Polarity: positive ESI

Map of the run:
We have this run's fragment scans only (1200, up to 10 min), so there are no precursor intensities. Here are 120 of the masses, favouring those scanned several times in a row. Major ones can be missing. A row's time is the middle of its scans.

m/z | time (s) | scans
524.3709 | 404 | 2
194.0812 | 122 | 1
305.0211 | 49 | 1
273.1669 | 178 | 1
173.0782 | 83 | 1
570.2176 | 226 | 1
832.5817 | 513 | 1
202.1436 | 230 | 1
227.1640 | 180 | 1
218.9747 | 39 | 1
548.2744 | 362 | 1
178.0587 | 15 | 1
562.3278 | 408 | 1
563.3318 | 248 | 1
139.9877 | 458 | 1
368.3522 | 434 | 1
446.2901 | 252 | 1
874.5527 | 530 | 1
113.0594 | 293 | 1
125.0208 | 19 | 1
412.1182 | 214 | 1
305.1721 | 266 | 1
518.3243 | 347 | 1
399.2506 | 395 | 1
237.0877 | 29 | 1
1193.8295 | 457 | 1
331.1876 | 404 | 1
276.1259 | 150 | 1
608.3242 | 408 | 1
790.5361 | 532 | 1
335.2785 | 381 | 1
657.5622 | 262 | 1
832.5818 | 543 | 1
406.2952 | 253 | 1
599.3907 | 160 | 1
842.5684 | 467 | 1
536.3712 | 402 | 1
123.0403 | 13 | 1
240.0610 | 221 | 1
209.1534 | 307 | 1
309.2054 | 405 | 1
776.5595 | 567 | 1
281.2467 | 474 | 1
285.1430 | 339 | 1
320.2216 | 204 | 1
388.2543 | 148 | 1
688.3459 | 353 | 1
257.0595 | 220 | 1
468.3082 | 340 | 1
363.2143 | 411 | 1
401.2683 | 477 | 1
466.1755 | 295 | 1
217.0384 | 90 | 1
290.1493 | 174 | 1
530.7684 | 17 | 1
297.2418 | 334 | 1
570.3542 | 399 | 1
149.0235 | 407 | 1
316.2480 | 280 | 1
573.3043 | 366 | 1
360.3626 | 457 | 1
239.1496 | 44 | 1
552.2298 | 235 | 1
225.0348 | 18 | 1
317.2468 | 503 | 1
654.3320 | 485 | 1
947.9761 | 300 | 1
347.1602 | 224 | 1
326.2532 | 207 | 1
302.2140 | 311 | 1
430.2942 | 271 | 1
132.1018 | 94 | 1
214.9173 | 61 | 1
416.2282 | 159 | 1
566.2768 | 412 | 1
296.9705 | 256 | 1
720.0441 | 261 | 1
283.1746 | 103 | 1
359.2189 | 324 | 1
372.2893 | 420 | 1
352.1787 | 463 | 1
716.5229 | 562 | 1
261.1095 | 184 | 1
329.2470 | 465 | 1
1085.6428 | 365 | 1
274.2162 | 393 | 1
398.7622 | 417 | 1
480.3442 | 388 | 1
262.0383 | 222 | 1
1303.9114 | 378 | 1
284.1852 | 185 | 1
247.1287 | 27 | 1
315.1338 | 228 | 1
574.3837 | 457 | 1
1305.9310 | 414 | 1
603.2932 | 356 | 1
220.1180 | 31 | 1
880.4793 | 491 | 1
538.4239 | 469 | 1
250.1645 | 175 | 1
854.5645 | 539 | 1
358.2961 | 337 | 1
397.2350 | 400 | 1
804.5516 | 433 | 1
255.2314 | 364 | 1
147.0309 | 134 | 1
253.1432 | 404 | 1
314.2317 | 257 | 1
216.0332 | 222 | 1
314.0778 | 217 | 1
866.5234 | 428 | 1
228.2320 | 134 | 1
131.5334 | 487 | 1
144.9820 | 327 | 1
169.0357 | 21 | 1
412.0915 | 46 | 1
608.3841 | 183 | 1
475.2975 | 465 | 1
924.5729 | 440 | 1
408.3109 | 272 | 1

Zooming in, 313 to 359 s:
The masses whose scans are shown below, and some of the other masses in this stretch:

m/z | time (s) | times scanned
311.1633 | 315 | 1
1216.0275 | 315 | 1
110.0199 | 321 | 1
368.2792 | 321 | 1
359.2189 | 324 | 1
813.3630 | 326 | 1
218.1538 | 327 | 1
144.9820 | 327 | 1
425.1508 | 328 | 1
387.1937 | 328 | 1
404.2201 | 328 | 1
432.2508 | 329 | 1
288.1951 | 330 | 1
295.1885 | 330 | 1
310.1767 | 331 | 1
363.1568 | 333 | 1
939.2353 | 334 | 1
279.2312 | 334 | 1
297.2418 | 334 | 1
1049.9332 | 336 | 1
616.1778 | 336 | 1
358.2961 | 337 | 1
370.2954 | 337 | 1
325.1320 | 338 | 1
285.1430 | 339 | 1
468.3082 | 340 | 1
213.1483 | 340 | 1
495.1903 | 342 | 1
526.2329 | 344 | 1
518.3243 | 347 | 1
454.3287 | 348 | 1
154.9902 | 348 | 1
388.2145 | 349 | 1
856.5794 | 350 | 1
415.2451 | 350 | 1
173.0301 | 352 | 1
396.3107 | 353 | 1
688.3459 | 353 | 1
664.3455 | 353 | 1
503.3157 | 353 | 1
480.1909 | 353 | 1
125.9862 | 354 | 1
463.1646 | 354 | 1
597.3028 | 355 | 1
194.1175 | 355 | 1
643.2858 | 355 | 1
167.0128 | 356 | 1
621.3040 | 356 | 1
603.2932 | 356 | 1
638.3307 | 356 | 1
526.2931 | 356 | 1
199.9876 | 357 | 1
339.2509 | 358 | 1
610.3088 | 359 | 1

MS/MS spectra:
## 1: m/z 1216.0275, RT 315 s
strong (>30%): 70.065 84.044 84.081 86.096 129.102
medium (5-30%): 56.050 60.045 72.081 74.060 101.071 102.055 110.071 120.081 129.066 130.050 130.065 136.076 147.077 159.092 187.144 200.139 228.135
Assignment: By mass alone: 159.092 C10H11N2+, 147.077 C5H11N2O3+, 136.076 C8H10NO+, 130.065 C9H8N+, 130.050 C5H8NO3+, 129.102 C6H13N2O+, 129.066 C5H9N2O2+, 120.081 C8H10N+, 110.071 C5H8N3+, 102.055 C4H8NO2+, 101.071 C4H9N2O+, 86.096 C5H12N+, 84.081 C5H10N+, 84.044 C4H6NO+, 74.060 C3H8NO+, 72.081 C4H10N+, 70.065 C4H8N+, 60.045 C2H6NO+, 56.050 C3H6N+. Commonly read as 159.092 (tryptophan immonium), 120.081 (phenylalanine immonium), 110.071 (histidine immonium), though other structures fit. No confident formula. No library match.

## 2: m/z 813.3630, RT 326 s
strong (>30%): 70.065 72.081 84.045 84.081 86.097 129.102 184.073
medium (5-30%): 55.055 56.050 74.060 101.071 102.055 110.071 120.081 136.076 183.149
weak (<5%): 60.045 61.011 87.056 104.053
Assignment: By mass alone: 136.076 C8H10NO+, 129.102 C6H13N2O+, 120.081 C8H10N+, 110.071 C5H8N3+, 102.055 C4H8NO2+, 101.071 C4H9N2O+, 86.097 C5H12N+, 84.081 C5H10N+, 84.045 C4H6NO+, 74.060 C3H8NO+, 72.081 C4H10N+, 70.065 C4H8N+, 56.050 C3H6N+, 55.055 C4H7+. Commonly read as 120.081 (phenylalanine immonium), 110.071 (histidine immonium), 84.081 (lysine or pipecolate immonium), though other structures fit. No confident formula. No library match.

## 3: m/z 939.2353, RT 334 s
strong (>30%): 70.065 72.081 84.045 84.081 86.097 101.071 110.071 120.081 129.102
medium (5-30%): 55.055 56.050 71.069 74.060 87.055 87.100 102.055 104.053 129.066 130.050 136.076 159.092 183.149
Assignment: By mass alone: 159.092 C10H11N2+, 136.076 C8H10NO+, 130.050 C5H8NO3+, 129.102 C6H13N2O+, 129.066 C5H9N2O2+, 120.081 C8H10N+, 110.071 C5H8N3+, 102.055 C4H8NO2+, 101.071 C4H9N2O+, 87.055 C3H7N2O+, 86.097 C5H12N+, 84.081 C5H10N+, 84.045 C4H6NO+, 74.060 C3H8NO+, 72.081 C4H10N+, 70.065 C4H8N+, 56.050 C3H6N+, 55.055 C4H7+. Commonly read as 136.076 (tyrosine immonium), 120.081 (phenylalanine immonium), 110.071 (histidine immonium), though other structures fit. No confident formula. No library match.

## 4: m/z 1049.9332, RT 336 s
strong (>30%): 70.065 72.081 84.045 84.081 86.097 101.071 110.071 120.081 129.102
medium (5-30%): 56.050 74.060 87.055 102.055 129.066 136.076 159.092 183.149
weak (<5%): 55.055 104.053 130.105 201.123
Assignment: By mass alone: 159.092 C10H11N2+, 136.076 C8H10NO+, 129.102 C6H13N2O+, 129.066 C5H9N2O2+, 120.081 C8H10N+, 110.071 C5H8N3+, 102.055 C4H8NO2+, 101.071 C4H9N2O+, 87.055 C3H7N2O+, 86.097 C5H12N+, 84.081 C5H10N+, 84.045 C4H6NO+, 74.060 C3H8NO+, 72.081 C4H10N+, 70.065 C4H8N+, 56.050 C3H6N+. Commonly read as 120.081 (phenylalanine immonium), 110.071 (histidine immonium), 86.097 (leucine or isoleucine immonium), though other structures fit. No confident formula. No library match.

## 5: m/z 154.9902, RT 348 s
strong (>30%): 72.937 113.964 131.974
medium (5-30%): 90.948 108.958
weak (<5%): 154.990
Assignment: Likely inorganic or metal-containing ion. (p = 0.80)

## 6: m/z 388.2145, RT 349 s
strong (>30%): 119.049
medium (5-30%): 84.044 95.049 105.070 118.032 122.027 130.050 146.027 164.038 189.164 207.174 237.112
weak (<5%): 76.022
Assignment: Likely formula C19H33NO5S ([M+H]+, ion C19H34NO5S+). (p = 0.82). Class: Carboxylic acids and derivatives. A better scan would help confirm this.
Peak assignments:
  76.022: C2H6NS+
  84.044: C4H6NO+
  95.049: C6H7O+
  105.070: C8H9+
  118.032: C4H8NOS+
  119.049: C8H7O+
  122.027: C3H8NO2S+
  130.050: C5H8NO3+
  146.027: C5H8NO2S+
  164.038: C5H10NO3S+
  189.164: C14H21+
  207.174: C14H23O+
  237.112: C13H17O4+
Chance of each structure for C19H33NO5S [M+H]+:
  CCCCCCCCCC=CC(CC(=O)O)SCC(NC(C)=O)C(=O)O (in silico): 0.07
  CCCCCCCCCC1CC(SCC(NC(C)=O)C(=O)O)CC(=O)O1 (in silico): 0.03
  none of these: 0.90

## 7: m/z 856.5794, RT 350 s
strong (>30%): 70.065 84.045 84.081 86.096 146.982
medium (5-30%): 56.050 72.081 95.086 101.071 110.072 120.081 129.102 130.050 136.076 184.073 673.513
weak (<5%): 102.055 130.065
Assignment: Likely formula C48H84NO8P ([M+Na]+, ion C48H84NNaO8P+). (p = 0.84). Class: Glycerophospholipids. A better scan would help confirm this.
Peak assignments:
  56.050: C3H6N+
  70.065: C4H8N+
  72.081: C4H10N+
  84.045: C4H6NO+
  84.081: C5H10N+
  86.096: C5H12N+
  95.086: C7H11+
  102.055: C4H8NO2+
  120.081: C8H10N+
  130.050: C5H8NO3+
  130.065: C9H8N+
  136.076: C8H10NO+
  146.982: C2H5NaO4P+

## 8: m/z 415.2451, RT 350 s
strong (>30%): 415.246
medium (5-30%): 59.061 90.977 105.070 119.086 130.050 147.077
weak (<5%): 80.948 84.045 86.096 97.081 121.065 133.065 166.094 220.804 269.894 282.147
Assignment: By mass alone: 147.077 C5H11N2O3+, 130.050 C5H8NO3+, 121.065 C8H9O+, 119.086 C9H11+, 105.070 C8H9+, 86.096 C5H12N+, 84.045 C4H6NO+, 59.061 C2H7N2+. Formula candidates: C21H31N6O3+ 0.13. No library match.

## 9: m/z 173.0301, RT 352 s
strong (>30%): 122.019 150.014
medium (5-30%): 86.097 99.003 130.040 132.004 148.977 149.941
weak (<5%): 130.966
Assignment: No confident formula. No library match.

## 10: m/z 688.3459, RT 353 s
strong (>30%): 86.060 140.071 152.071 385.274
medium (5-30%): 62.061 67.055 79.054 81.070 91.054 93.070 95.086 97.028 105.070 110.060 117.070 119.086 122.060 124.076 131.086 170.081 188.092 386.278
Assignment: Tentatively CCC=CCC=CCC=CCC=CCC=CCC=CCCC(=O)OC(CO)COP(=O)(O)OCCNCC1(O)OCC(O)C(O)C1O or a related isomer (C33H54NO12P, [M+H]+). (p = 0.51).
Peak assignments:
  62.061: C2H8NO+
  67.055: C5H7+
  79.054: C6H7+
  81.070: C6H9+
  86.060: C4H8NO+
  91.054: C7H7+
  93.070: C7H9+
  95.086: C7H11+
  97.028: C5H5O2+
  105.070: C8H9+
  110.060: C6H8NO+
  117.070: C9H9+
  119.086: C9H11+
  122.060: C7H8NO+
  124.076: C7H10NO+
  131.086: C10H11+
  140.071: C7H10NO2+
  152.071: C8H10NO2+
  170.081: C8H12NO3+
  188.092: C8H14NO4+
  385.274: C25H37O3+

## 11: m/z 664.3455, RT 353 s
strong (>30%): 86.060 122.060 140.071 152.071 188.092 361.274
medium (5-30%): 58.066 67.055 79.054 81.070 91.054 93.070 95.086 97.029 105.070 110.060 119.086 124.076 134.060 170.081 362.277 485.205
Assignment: Likely formula C31H54NO12P ([M+H]+, ion C31H55NO12P+). (p = 0.77).
Peak assignments:
  58.066: C3H8N+
  67.055: C5H7+
  79.054: C6H7+
  81.070: C6H9+
  86.060: C4H8NO+
  91.054: C7H7+
  93.070: C7H9+
  95.086: C7H11+
  97.029: C5H5O2+
  105.070: C8H9+
  110.060: C6H8NO+
  119.086: C9H11+
  122.060: C7H8NO+
  124.076: C7H10NO+
  134.060: C8H8NO+
  140.071: C7H10NO2+
  152.071: C8H10NO2+
  170.081: C8H12NO3+
  188.092: C8H14NO4+
  361.274: C23H37O3+
Chance of each structure for C31H54NO12P [M+H]+:
  CCCCCC=CCC=CCC=CCC=CCCCC(=O)OC(CO)COP(=O)(O)OCCNCC1(O)OCC(O)C(O)C1O (in silico): 0.08
  CCCCCC=CCC=CCC=CCC=CCCCC(=O)OCC(O)COP(=O)(O)OCCNCC1(O)OCC(O)C(O)C1O (in silico): 0.03
  none of these: 0.89

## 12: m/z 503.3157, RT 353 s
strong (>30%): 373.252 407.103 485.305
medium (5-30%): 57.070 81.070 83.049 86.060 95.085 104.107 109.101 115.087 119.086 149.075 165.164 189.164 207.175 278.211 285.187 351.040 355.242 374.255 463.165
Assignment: Best ion formula, uncertain: C25H47N2O6S+. (p = 0.69).
Peak assignments:
  57.070: C4H9+
  81.070: C6H9+
  83.049: C5H7O+
  86.060: C4H8NO+
  95.085: C7H11+
  104.107: C5H14NO+
  109.101: C8H13+
  115.087: C5H11N2O+
  119.086: C9H11+
  149.075: C5H13N2OS+
  165.164: C12H21+
  189.164: C14H21+
  278.211: C17H28NO2+
  355.242: C19H35N2O2S+
  373.252: C19H37N2O3S+
  485.305: C25H45N2O5S+

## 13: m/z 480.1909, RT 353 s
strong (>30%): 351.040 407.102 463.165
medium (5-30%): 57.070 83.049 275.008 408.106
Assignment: Best ion formula, uncertain: C20H36NO8P2+. (p = 0.64).
Peak assignments:
  57.070: C4H9+
  83.049: C5H7O+
  275.008: C6H13O8P2+
  351.040: C12H17O8P2+
  407.102: C16H25O8P2+
  463.165: C20H33O8P2+
Chance of each structure for C20H32O8P2 [M+NH4]+:
  COP1(=O)OCC2(CO1)COP(=O)(Oc1ccc(C(C)(C)C)cc1C(C)(C)C)OC2 (in silico): 0.12
  none of these: 0.88

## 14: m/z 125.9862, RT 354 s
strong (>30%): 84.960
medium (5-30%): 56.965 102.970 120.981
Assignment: Likely calcium adduct ion: CaC3H4NO2+. (p = 0.65)

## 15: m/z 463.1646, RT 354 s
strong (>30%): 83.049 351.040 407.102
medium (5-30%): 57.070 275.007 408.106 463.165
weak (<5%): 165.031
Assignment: Likely formula C20H32O8P2 ([M+H]+, ion C20H33O8P2+). (p = 0.75).
Peak assignments:
  57.070: C4H9+
  83.049: C5H7O+
  165.031: C5H10O4P+
  275.007: C6H13O8P2+
  351.040: C12H17O8P2+
  407.102: C16H25O8P2+
  463.165: C20H33O8P2+ (precursor)
Chance of each structure for C20H32O8P2 [M+H]+:
  COP1(=O)OCC2(CO1)COP(=O)(Oc1ccc(C(C)(C)C)cc1C(C)(C)C)OC2 (in silico): 0.16
  none of these: 0.84

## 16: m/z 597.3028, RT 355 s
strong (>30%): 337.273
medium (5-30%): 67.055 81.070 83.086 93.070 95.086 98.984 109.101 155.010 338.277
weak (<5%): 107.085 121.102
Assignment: Tentatively the lipid LPI 18:2 (C27H49O12P, [M+H]+). (p = 0.64).
Peak assignments:
  67.055: C5H7+
  81.070: C6H9+
  83.086: C6H11+
  93.070: C7H9+
  95.086: C7H11+
  98.984: H4O4P+
  107.085: C8H11+
  109.101: C8H13+
  121.102: C9H13+
  155.010: C3H8O5P+
  337.273: C21H37O3+

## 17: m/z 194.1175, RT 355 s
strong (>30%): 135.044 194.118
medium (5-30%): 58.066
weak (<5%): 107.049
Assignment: [M]+ of C11H16NO2; best candidate, uncertain: (4-carboxyphenyl)methyl-trimethylazanium, C[N+](C)(C)Cc1ccc(C(=O)O)cc1. (p = 0.58).
Peak assignments:
  58.066: C3H8N+
  107.049: C7H7O+
  135.044: C8H7O2+
  194.118: C11H16NO2+ (precursor)
Chance of each structure for C11H16NO2 [M]+:
  (4-carboxyphenyl)methyl-trimethylazanium, C[N+](C)(C)Cc1ccc(C(=O)O)cc1: 0.58
  (3-carboxyphenyl)methyl-trimethylazanium, C[N+](C)(C)Cc1cccc(C(=O)O)c1: 0.06
  none of these: 0.36

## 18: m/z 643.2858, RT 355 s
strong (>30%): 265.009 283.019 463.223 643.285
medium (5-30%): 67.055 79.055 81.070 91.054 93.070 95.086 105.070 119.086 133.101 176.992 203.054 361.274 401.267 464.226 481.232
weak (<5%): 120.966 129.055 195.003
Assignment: Tentatively the lipid LPI 20:4 (C29H49O12P, [M+Na]+). (p = 0.50).
Peak assignments:
  67.055: C5H7+
  79.055: C6H7+
  81.070: C6H9+
  91.054: C7H7+
  93.070: C7H9+
  95.086: C7H11+
  105.070: C8H9+
  119.086: C9H11+
  129.055: C6H9O3+
  133.101: C10H13+
  176.992: C3H7NaO5P+
  195.003: C3H9NaO6P+
  265.009: C6H11NaO8P+
  283.019: C6H13NaO9P+
  361.274: C23H37O3+
  463.223: C23H37NaO6P+
  481.232: C23H39NaO7P+
  643.285: C29H49NaO12P+ (precursor)

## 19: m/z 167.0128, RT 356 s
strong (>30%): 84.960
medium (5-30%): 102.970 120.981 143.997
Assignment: Likely inorganic or metal-containing ion. (p = 0.80)

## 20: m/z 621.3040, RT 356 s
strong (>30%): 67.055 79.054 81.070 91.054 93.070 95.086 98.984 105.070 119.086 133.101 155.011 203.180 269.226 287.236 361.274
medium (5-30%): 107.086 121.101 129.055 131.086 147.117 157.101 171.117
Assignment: Appears at about the same time as scan 18, and together they fit one molecule, C29H49O12P, as [M+Na]+ there and [M+H]+ here. Tentatively the lipid LPI 20:4 (C29H49O12P, [M+H]+). (p = 0.64).
Peak assignments:
  67.055: C5H7+
  79.054: C6H7+
  81.070: C6H9+
  91.054: C7H7+
  93.070: C7H9+
  95.086: C7H11+
  98.984: H4O4P+
  105.070: C8H9+
  107.086: C8H11+
  119.086: C9H11+
  121.101: C9H13+
  129.055: C6H9O3+
  131.086: C10H11+
  133.101: C10H13+
  147.117: C11H15+
  155.011: C3H8O5P+
  157.101: C12H13+
  171.117: C13H15+
  203.180: C15H23+
  269.226: C20H29+
  287.236: C20H31O+
  361.274: C23H37O3+

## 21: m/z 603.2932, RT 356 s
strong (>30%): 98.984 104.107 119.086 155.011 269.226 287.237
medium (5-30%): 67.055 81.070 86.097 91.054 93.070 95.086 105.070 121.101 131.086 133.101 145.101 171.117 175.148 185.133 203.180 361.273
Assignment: By mass alone: 171.117 C13H15+, 145.101 C11H13+, 133.101 C10H13+, 131.086 C10H11+, 121.101 C9H13+, 119.086 C9H11+, 105.070 C8H9+, 104.107 C5H14NO+, 95.086 C7H11+, 93.070 C7H9+, 91.054 C7H7+, 86.097 C5H12N+, 81.070 C6H9+, 67.055 C5H7+. Commonly read as 104.107 (choline), 91.054 (benzyl or tropylium), 86.097 (leucine or isoleucine immonium), though other structures fit. No confident formula. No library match.

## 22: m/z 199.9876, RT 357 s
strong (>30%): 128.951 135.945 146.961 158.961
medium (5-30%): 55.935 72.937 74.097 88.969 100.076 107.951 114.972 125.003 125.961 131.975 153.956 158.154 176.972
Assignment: Likely inorganic or metal-containing ion. (p = 0.80)

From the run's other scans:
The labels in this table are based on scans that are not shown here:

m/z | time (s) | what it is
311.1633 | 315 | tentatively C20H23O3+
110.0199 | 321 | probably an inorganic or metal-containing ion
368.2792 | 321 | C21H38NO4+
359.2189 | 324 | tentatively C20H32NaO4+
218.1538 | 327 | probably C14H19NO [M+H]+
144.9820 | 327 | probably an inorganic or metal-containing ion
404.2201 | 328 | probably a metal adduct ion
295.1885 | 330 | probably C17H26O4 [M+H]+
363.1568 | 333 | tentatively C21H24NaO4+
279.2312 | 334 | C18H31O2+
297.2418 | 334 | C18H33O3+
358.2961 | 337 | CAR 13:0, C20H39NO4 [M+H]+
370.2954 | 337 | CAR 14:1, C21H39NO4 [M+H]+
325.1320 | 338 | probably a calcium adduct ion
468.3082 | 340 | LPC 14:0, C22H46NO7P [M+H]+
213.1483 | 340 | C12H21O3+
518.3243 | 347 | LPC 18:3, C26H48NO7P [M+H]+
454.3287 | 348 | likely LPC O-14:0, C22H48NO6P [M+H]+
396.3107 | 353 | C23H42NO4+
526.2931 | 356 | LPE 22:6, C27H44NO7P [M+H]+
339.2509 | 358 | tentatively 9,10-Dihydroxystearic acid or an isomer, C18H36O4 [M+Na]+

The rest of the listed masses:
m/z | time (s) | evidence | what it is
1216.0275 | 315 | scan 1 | unknown
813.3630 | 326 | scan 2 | unknown
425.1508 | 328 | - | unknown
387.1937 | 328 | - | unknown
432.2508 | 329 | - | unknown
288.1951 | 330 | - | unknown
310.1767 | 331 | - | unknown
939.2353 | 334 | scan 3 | unknown
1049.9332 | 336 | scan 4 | unknown
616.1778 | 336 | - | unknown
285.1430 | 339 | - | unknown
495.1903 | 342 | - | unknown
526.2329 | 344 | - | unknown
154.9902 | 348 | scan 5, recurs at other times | probably an inorganic or metal-containing ion (perhaps background, or a peak's tail)
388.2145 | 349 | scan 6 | probably C19H33NO5S [M+H]+
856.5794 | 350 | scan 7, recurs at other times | probably C48H84NO8P [M+Na]+ (perhaps background, or a peak's tail)
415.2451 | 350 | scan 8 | unknown
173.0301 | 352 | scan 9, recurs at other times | unknown (perhaps background, or a peak's tail)
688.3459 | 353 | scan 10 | tentatively CCC=CCC=CCC=CCC=CCC=CCC=CCCC(=O)OC(CO)COP(=O)(O)OCCNCC1(O)OCC(O)C(O)C1O or an isomer, C33H54NO12P [M+H]+
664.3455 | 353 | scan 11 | probably C31H54NO12P [M+H]+
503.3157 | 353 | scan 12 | tentatively C25H47N2O6S+
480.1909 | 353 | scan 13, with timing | probably [M+NH4]+ of the molecule that gives 463.1646 (C20H32O8P2)
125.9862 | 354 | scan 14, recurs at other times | probably a calcium adduct ion (perhaps background, or a peak's tail)
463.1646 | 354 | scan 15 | probably C20H32O8P2 [M+H]+
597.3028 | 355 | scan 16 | tentatively LPI 18:2, C27H49O12P [M+H]+
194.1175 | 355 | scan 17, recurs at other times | tentatively (4-carboxyphenyl)methyl-trimethylazanium, C11H16NO2 [M]+, usually a lab contaminant (perhaps background, or a peak's tail)
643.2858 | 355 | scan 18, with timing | probably [M+Na]+ of the molecule that gives 621.3040 (tentatively LPI 20:4)
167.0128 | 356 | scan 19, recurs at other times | probably an inorganic or metal-containing ion (perhaps background, or a peak's tail)
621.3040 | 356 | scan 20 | tentatively LPI 20:4, C29H49O12P [M+H]+
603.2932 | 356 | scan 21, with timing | probably [M+H-H2O]+ of the molecule that gives 621.3040 (tentatively LPI 20:4)
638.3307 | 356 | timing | probably [M+NH4]+ of the molecule that gives 621.3040 (tentatively LPI 20:4)
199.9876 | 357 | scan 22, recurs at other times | probably an inorganic or metal-containing ion (perhaps background, or a peak's tail)
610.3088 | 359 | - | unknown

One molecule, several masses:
- At 354 s, 2 masses probably come from one molecule, C20H32O8P2: 463.1646 [M+H]+ and 480.1909 [M+NH4]+.
- At 356 s, 4 masses probably come from one molecule, tentatively LPI 20:4 (C29H49O12P): 621.3040 [M+H]+, 643.2858 [M+Na]+, 638.3307 [M+NH4]+ and 603.2932 [M+H-H2O]+.